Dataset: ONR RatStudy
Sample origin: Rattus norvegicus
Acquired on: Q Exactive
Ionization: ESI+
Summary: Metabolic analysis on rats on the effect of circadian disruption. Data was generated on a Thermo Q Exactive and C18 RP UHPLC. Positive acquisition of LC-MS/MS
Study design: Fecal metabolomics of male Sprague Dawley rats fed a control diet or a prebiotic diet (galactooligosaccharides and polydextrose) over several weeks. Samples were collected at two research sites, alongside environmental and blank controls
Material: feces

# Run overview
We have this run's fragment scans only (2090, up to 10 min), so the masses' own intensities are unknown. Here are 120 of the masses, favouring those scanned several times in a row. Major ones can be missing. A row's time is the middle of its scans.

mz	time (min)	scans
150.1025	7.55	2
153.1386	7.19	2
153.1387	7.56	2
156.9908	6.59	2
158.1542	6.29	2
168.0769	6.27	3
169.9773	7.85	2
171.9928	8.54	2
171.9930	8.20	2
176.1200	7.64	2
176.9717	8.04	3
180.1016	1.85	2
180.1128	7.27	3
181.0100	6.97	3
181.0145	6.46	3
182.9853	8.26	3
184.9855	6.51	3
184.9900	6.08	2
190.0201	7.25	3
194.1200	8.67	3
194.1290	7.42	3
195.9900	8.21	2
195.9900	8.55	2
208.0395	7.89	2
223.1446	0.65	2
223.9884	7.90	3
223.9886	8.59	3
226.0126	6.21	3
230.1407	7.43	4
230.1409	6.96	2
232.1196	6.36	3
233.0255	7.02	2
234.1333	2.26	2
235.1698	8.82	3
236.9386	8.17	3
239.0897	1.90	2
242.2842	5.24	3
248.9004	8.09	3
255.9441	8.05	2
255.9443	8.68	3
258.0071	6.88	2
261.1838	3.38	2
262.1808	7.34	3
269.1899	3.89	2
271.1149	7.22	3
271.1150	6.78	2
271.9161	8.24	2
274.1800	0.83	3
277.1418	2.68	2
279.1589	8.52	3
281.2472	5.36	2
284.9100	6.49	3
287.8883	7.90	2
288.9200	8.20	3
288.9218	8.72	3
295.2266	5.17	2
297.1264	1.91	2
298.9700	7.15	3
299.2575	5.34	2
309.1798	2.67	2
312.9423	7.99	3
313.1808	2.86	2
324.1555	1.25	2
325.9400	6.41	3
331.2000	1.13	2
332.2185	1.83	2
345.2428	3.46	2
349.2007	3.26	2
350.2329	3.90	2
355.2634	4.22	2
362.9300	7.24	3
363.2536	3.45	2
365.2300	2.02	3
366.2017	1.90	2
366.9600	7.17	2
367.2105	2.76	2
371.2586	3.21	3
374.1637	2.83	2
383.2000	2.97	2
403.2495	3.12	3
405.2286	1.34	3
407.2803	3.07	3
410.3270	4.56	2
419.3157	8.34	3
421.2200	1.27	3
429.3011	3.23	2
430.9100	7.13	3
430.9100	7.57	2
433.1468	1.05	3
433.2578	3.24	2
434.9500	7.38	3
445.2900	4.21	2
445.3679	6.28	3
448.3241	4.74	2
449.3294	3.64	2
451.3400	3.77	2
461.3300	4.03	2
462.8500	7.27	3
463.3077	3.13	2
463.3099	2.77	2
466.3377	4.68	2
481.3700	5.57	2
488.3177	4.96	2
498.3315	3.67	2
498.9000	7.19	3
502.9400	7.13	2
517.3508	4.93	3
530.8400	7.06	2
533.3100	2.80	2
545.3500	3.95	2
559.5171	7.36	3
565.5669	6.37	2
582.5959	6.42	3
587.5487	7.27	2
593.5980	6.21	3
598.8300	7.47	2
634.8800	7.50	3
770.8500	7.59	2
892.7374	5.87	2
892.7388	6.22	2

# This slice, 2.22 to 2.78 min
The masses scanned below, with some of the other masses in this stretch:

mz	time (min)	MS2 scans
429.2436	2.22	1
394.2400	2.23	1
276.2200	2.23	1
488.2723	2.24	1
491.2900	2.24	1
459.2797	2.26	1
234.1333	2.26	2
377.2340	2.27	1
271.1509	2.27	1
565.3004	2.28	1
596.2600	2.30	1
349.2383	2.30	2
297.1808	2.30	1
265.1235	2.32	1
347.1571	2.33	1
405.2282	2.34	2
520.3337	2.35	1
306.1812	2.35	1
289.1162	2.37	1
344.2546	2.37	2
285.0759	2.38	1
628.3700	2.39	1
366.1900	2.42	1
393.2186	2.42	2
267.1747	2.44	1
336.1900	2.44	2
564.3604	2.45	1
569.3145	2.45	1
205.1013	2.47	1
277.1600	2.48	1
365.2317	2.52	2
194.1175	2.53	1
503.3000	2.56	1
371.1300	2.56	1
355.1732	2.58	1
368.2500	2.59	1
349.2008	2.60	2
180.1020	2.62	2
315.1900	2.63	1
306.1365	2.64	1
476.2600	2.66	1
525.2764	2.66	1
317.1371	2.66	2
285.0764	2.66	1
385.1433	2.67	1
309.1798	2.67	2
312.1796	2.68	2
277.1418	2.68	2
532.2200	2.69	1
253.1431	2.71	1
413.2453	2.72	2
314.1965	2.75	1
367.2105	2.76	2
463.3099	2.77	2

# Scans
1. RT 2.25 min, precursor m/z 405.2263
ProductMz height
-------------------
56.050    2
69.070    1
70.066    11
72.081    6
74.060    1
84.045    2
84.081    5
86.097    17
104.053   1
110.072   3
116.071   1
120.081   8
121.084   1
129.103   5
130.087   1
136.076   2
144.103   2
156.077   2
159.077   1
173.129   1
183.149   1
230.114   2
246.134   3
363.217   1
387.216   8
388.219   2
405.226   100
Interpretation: Best ion formula, uncertain: C18H33N2O8+. A better scan would help confirm this.
Peak formulas, by exact mass: 405.226 precursor | 246.134 C11H20NO5+ | 183.149 C10H19N2O+ | 173.129 C8H17N2O2+ | 159.077 C6H11N2O3+ | 144.103 C7H14NO2+ | 136.076 C8H10NO+ | 130.087 C6H12NO2+ | 129.103 C6H13N2O+ | 120.081 C8H10N+ | 116.071 C5H10NO2+ | 86.097 C5H12N+ | 84.081 C5H10N+ | 84.045 C4H6NO+ | 74.060 C3H8NO+ | 72.081 C4H10N+ | 70.066 C4H8N+ | 69.070 C5H9+ | 56.050 C3H6N+

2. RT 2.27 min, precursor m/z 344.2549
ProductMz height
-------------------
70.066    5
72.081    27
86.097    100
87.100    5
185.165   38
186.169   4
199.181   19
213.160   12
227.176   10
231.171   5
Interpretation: Tentatively Val-Leu-Ile, CCC(C)C(NC(=O)C(CC(C)C)NC(=O)C(N)C(C)C)C(=O)O or a related isomer (C17H33N3O4, [M+H]+). Likely class: Polypeptides.
Peak formulas, by exact mass: 231.171 C11H23N2O3+ | 227.176 C12H23N2O2+ | 213.160 C11H21N2O2+ | 199.181 C11H23N2O+ | 185.165 C10H21N2O+ | 86.097 C5H12N+ | 72.081 C4H10N+ | 70.066 C4H8N+

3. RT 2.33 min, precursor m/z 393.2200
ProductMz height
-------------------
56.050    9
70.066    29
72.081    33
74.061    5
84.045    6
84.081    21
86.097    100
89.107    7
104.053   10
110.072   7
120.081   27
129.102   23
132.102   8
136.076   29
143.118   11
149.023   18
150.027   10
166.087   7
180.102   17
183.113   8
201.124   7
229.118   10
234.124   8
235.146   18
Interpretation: By mass alone: 120.081 C8H10N+, 89.107 C4H13N2+, 86.097 C5H12N+, 84.081 C5H10N+, 84.045 C4H6NO+, 74.061 C3H8NO+, 72.081 C4H10N+, 70.066 C4H8N+, 56.050 C3H6N+. Commonly read as 120.081 (phenylalanine immonium), 86.097 (leucine or isoleucine immonium), 84.081 (lysine or pipecolate immonium), though other structures fit. Tentative formulas, best first: C21H33N2O3S+ 0.22.

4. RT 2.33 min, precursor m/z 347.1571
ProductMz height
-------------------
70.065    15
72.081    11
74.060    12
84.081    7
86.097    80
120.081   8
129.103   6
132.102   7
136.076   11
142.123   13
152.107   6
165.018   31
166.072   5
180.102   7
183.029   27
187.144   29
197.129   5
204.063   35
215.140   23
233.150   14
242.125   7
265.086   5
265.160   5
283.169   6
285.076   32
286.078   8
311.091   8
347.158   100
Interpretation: By mass alone: 120.081 C8H10N+, 86.097 C5H12N+, 84.081 C5H10N+, 74.060 C3H8NO+, 72.081 C4H10N+, 70.065 C4H8N+. Commonly read as 86.097 (leucine or isoleucine immonium), 70.065 (proline immonium), though other structures fit.

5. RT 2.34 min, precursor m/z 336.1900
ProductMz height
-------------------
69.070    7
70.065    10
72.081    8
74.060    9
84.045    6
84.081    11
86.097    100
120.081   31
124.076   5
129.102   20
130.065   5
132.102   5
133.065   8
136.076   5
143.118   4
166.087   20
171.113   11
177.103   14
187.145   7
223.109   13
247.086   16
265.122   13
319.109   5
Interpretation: Tentatively Ile-Gly-Phe, CCC(C)C(N)C(=O)NCC(=O)NC(Cc1ccccc1)C(=O)O or a related isomer (C17H25N3O4, [M+H]+).
Peak formulas, by exact mass: 223.109 C11H15N2O3+ | 187.145 C9H19N2O2+ | 177.103 C10H13N2O+ | 171.113 C8H15N2O2+ | 166.087 C9H12NO2+ | 143.118 C7H15N2O+ | 136.076 C8H10NO+ | 133.065 C9H9O+ | 132.102 C6H14NO2+ | 130.065 C9H8N+ | 129.102 C6H13N2O+ | 124.076 C7H10NO+ | 120.081 C8H10N+ | 86.097 C5H12N+ | 84.081 C5H10N+ | 84.045 C4H6NO+ | 74.060 C3H8NO+ | 72.081 C4H10N+ | 70.065 C4H8N+ | 69.070 C5H9+

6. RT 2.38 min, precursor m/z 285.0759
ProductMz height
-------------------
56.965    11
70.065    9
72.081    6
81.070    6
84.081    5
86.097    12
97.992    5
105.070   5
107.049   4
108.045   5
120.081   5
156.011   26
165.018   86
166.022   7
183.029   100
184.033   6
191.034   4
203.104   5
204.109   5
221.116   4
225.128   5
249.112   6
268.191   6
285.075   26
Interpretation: By mass alone: 120.081 C8H10N+, 105.070 C8H9+, 86.097 C5H12N+, 84.081 C5H10N+, 81.070 C6H9+, 72.081 C4H10N+, 70.065 C4H8N+.

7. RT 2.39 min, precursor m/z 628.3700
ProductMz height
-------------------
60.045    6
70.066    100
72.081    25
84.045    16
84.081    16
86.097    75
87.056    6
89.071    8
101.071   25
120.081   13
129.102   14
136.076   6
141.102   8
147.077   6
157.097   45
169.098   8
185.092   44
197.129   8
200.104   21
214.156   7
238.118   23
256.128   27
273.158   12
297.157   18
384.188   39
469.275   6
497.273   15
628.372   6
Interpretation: C28H50N7O9+; most likely C28H49N7O9 as [M+H]+. No structure assigned. Likely class: Polypeptides.
Peak formulas, by exact mass: 628.372 precursor | 469.275 C21H37N6O6+ | 384.188 C16H26N5O6+ | 256.128 C11H18N3O4+ | 238.118 C11H16N3O3+ | 214.156 C10H20N3O2+ | 200.104 C8H14N3O3+ | 197.129 C10H17N2O2+ | 185.092 C8H13N2O3+ | 169.098 C8H13N2O2+ | 157.097 C7H13N2O2+ | 147.077 C5H11N2O3+ | 141.102 C7H13N2O+ | 136.076 C8H10NO+ | 129.102 C6H13N2O+ | 120.081 C8H10N+ | 101.071 C4H9N2O+ | 89.071 C3H9N2O+ | 87.056 C3H7N2O+ | 86.097 C5H12N+ | 84.081 C5H10N+ | 84.045 C4H6NO+ | 72.081 C4H10N+ | 70.066 C4H8N+ | 60.045 C2H6NO+

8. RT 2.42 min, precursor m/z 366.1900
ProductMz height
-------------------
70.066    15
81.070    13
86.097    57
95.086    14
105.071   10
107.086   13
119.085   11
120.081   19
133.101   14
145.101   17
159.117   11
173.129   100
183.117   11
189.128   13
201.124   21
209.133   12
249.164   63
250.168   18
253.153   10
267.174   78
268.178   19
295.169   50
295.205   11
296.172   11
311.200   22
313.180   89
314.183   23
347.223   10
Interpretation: By mass alone: 159.117 C12H15+, 145.101 C11H13+, 133.101 C10H13+, 120.081 C8H10N+, 119.085 C9H11+, 107.086 C8H11+, 105.071 C8H9+, 95.086 C7H11+, 86.097 C5H12N+, 81.070 C6H9+, 70.066 C4H8N+. Commonly read as 120.081 (phenylalanine immonium), 86.097 (leucine or isoleucine immonium), though other structures fit.

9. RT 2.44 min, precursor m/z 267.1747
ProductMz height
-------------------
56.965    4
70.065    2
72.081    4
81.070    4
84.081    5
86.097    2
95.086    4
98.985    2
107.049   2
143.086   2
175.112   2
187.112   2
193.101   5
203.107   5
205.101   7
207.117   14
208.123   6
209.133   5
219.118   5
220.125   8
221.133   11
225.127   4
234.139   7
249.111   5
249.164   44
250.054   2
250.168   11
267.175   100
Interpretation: Formula only (level 4): ion C19H23O+; adduct uncertain.
Peak formulas, by exact mass: 267.175 precursor | 249.164 C19H21+ loss of H2O | 234.139 C18H18+• | 225.127 C16H17O+ loss of C3H6 | 221.133 C17H17+ loss of C2H6O | 220.125 C17H16+• | 219.118 C17H15+ | 209.133 C16H17+ loss of C3H6O | 207.117 C16H15+ loss of C3H8O | 205.101 C16H13+ | 193.101 C15H13+ loss of C4H10O | 187.112 C13H15O+ loss of C6H8 | 175.112 C12H15O+ loss of C7H8 | 143.086 C11H11+ | 107.049 C7H7O+ | 95.086 C7H11+ | 81.070 C6H9+

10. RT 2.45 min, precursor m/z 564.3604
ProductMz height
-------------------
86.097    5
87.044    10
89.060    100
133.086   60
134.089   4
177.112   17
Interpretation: Ion formula C24H54NO13+; adduct and structure open. Likely class: Organooxygen compounds.
Peak formulas, by exact mass: 177.112 C8H17O4+ | 133.086 C6H13O3+ | 89.060 C4H9O2+ | 87.044 C4H7O2+

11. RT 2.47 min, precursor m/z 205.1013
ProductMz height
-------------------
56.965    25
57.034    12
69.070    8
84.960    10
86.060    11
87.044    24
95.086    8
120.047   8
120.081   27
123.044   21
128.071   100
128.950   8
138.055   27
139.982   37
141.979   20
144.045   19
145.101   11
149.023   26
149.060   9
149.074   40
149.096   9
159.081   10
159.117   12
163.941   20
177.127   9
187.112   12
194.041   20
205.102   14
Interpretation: Best ion formula, uncertain: C8H17N2O2S+. This spectrum alone may not be enough to confirm it.

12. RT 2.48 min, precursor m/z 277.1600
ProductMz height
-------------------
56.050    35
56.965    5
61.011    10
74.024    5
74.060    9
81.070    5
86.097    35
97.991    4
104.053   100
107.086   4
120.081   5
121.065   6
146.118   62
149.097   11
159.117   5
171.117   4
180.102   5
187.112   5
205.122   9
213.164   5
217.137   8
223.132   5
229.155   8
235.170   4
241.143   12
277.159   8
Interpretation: C12H25N2O3S+; most likely C12H24N2O3S as [M+H]+. No structure assigned. Likely class: Carboxylic acids and derivatives.
Possible structures for C12H24N2O3S [M+H]+ (probability): COC(=O)C(CC(C)C)NC(=O)C(N)CCSC (in silico): 0.18 | none of these: 0.82
Peak formulas, by exact mass: 277.159 precursor | 229.155 C11H21N2O3+ loss of CH4S | 217.137 C10H21N2OS+ loss of C2H4O2 | 180.102 C10H14NO2+ | 149.097 C10H13O+ | 146.118 C7H16NO2+ | 121.065 C8H9O+ | 120.081 C8H10N+ | 107.086 C8H11+ | 104.053 C4H10NS+ | 86.097 C5H12N+ | 81.070 C6H9+ | 74.060 C3H8NO+ | 74.024 C2H4NO2+ | 61.011 C2H5S+ | 56.050 C3H6N+

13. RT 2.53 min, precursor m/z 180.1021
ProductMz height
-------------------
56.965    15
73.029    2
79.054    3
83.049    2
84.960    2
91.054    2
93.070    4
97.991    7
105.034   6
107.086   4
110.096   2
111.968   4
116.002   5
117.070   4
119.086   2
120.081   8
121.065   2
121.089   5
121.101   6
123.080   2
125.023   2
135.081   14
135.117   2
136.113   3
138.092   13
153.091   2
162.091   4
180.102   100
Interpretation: Ion formula C10H14NO2+; adduct and structure open. Possibly formed in the source.
Peak formulas, by exact mass: 180.102 precursor | 162.091 C10H12NO+ loss of H2O | 153.091 C9H13O2+ loss of HCN | 138.092 C8H12NO+ loss of C2H2O | 136.113 C9H14N+ loss of CO2 | 135.081 C9H11O+ loss of CH3NO | 123.080 C8H11O+ loss of C2H3NO | 121.065 C8H9O+ loss of C2H5NO | 120.081 C8H10N+ loss of C2H4O2 | 119.086 C9H11+ loss of CH3NO2 | 117.070 C9H9+ loss of CH5NO2 | 110.096 C7H12N+ loss of C3H2O2 | 107.086 C8H11+ loss of C2H3NO2 | 105.034 C7H5O+ loss of C3H9NO | 93.070 C7H9+ loss of C3H5NO2 | 91.054 C7H7+ loss of C3H7NO2 | 83.049 C5H7O+ loss of C5H7NO | 79.054 C6H7+ | 73.029 C3H5O2+

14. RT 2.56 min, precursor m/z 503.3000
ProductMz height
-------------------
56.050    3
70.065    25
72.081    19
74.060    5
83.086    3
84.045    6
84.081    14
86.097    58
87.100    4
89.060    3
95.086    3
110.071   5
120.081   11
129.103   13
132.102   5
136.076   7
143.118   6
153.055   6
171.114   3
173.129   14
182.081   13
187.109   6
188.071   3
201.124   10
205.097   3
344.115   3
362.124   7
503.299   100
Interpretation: By mass alone: 153.055 C8H9O3+, 120.081 C8H10N+, 89.060 C4H9O2+, 86.097 C5H12N+, 84.081 C5H10N+, 84.045 C4H6NO+, 74.060 C3H8NO+, 72.081 C4H10N+, 70.065 C4H8N+. Commonly read as 120.081 (phenylalanine immonium), 86.097 (leucine or isoleucine immonium), 84.081 (lysine or pipecolate immonium), though other structures fit.

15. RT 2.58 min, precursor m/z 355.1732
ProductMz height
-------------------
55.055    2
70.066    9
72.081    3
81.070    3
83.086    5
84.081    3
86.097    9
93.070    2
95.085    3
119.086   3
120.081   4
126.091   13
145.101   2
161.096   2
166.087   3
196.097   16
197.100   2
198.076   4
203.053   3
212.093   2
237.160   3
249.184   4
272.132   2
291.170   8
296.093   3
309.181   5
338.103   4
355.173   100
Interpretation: By mass alone: 145.101 C11H13+, 120.081 C8H10N+, 119.086 C9H11+, 95.085 C7H11+, 93.070 C7H9+, 86.097 C5H12N+, 84.081 C5H10N+, 83.086 C6H11+, 81.070 C6H9+, 72.081 C4H10N+, 70.066 C4H8N+, 55.055 C4H7+. Commonly read as 120.081 (phenylalanine immonium), 86.097 (leucine or isoleucine immonium), 84.081 (lysine or pipecolate immonium), though other structures fit.

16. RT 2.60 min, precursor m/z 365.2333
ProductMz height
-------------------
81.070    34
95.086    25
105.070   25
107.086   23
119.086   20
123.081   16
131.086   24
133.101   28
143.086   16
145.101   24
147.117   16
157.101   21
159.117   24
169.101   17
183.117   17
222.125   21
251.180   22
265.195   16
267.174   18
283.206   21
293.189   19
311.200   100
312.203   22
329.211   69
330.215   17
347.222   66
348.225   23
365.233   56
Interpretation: Mass differences fit H2O to 347.222, 2 H2O to 329.211, 3 H2O to 311.200. By mass alone: 159.117 C12H15+, 157.101 C12H13+, 147.117 C11H15+, 145.101 C11H13+, 143.086 C11H11+, 133.101 C10H13+, 131.086 C10H11+, 119.086 C9H11+, 107.086 C8H11+, 105.070 C8H9+, 95.086 C7H11+, 81.070 C6H9+.

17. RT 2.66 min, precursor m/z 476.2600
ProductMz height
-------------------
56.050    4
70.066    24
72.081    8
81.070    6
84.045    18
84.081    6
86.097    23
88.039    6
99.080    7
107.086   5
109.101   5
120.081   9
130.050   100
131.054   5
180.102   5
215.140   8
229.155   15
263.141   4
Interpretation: By mass alone: 130.050 C5H8NO3+, 120.081 C8H10N+, 88.039 C3H6NO2+, 86.097 C5H12N+, 84.081 C5H10N+, 84.045 C4H6NO+, 81.070 C6H9+, 72.081 C4H10N+, 70.066 C4H8N+. Commonly read as 86.097 (leucine or isoleucine immonium), 84.045 (glutamate or glutamine fragment), 70.066 (proline immonium), though other structures fit.

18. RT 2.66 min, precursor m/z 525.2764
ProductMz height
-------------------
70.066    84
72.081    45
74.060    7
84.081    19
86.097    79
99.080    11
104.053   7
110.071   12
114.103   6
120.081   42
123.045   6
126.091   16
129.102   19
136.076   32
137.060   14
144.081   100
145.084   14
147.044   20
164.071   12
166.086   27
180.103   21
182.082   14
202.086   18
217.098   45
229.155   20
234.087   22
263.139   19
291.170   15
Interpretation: By mass alone: 144.081 C10H10N+, 120.081 C8H10N+, 86.097 C5H12N+, 84.081 C5H10N+, 74.060 C3H8NO+, 72.081 C4H10N+, 70.066 C4H8N+. Commonly read as 120.081 (phenylalanine immonium), 86.097 (leucine or isoleucine immonium), 84.081 (lysine or pipecolate immonium), though other structures fit.

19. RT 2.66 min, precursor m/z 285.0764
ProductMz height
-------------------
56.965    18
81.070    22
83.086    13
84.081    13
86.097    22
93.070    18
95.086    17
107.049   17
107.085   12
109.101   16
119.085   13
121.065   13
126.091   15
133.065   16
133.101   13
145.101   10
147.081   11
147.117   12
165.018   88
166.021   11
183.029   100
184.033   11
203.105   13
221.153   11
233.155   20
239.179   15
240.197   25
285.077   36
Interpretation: By mass alone: 86.097 C5H12N+, 84.081 C5H10N+, 83.086 C6H11+, 81.070 C6H9+. Commonly read as 86.097 (leucine or isoleucine immonium), though other structures fit.

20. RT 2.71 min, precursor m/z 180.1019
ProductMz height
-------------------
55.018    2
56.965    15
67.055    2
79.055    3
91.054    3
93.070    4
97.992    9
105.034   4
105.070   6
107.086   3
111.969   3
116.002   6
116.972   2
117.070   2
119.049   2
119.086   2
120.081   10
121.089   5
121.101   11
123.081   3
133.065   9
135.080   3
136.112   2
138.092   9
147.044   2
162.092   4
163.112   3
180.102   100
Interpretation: Ion formula C10H14NO2+; adduct and structure open.
Peak formulas, by exact mass: 180.102 precursor | 162.092 C10H12NO+ loss of H2O | 138.092 C8H12NO+ loss of C2H2O | 136.112 C9H14N+ loss of CO2 | 135.080 C9H11O+ loss of CH3NO | 133.065 C9H9O+ loss of CH5NO | 123.081 C8H11O+ loss of C2H3NO | 120.081 C8H10N+ loss of C2H4O2 | 119.086 C9H11+ loss of CH3NO2 | 119.049 C8H7O+ loss of C2H7NO | 117.070 C9H9+ loss of CH5NO2 | 107.086 C8H11+ loss of C2H3NO2 | 105.070 C8H9+ loss of C2H5NO2 | 105.034 C7H5O+ loss of C3H9NO | 93.070 C7H9+ loss of C3H5NO2 | 91.054 C7H7+ loss of C3H7NO2 | 79.055 C6H7+ | 67.055 C5H7+ | 55.018 C3H3O+

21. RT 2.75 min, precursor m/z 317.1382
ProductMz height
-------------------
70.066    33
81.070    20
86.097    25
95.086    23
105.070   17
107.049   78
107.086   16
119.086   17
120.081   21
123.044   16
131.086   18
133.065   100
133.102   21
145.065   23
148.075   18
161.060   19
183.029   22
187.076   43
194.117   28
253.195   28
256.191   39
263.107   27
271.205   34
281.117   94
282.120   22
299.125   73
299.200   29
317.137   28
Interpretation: Mass differences fit 2 H2O to 281.117, 3 H2O to 263.107. By mass alone: 133.102 C10H13+, 131.086 C10H11+, 120.081 C8H10N+, 119.086 C9H11+, 107.086 C8H11+, 105.070 C8H9+, 95.086 C7H11+, 86.097 C5H12N+, 81.070 C6H9+, 70.066 C4H8N+. Commonly read as 120.081 (phenylalanine immonium), 86.097 (leucine or isoleucine immonium), 70.066 (proline immonium), though other structures fit.

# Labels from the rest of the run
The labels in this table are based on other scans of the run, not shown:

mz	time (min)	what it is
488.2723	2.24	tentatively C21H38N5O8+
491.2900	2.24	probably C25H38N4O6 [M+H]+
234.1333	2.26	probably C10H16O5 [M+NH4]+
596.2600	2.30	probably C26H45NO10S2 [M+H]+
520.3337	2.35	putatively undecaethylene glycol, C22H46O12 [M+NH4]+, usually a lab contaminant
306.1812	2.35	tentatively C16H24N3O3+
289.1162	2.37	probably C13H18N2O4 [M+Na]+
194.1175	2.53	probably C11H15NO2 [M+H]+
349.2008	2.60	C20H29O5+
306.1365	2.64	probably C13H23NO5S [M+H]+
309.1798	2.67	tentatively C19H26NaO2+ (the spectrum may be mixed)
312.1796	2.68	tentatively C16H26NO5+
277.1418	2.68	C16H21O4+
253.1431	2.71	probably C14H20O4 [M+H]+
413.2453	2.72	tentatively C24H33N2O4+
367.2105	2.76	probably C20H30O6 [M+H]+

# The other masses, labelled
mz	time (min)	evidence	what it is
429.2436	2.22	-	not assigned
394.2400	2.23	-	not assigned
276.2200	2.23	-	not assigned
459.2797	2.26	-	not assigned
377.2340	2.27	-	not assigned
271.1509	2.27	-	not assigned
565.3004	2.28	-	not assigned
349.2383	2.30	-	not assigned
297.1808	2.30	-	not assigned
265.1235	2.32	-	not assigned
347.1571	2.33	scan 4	not assigned
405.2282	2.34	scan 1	tentatively C18H33N2O8+
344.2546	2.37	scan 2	tentatively Val-Leu-Ile or an isomer, C17H33N3O4 [M+H]+
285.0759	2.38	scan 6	not assigned
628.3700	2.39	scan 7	probably C28H49N7O9 [M+H]+
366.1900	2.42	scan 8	not assigned
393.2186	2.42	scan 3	not assigned
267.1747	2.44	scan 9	C19H23O+
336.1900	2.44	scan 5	tentatively Ile-Gly-Phe or an isomer, C17H25N3O4 [M+H]+
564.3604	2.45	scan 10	C24H54NO13+
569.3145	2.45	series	likely an ethoxylated polymer, in a series with steps of C2H4O
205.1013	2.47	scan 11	tentatively C8H17N2O2S+
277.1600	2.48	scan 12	probably C12H24N2O3S [M+H]+
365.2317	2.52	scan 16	not assigned
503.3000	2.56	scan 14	not assigned
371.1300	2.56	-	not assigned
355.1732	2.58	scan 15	not assigned
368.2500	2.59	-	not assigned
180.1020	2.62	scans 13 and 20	C10H14NO2+
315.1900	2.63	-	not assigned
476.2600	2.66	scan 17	not assigned
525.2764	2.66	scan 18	not assigned
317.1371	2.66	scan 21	not assigned
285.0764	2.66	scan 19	not assigned
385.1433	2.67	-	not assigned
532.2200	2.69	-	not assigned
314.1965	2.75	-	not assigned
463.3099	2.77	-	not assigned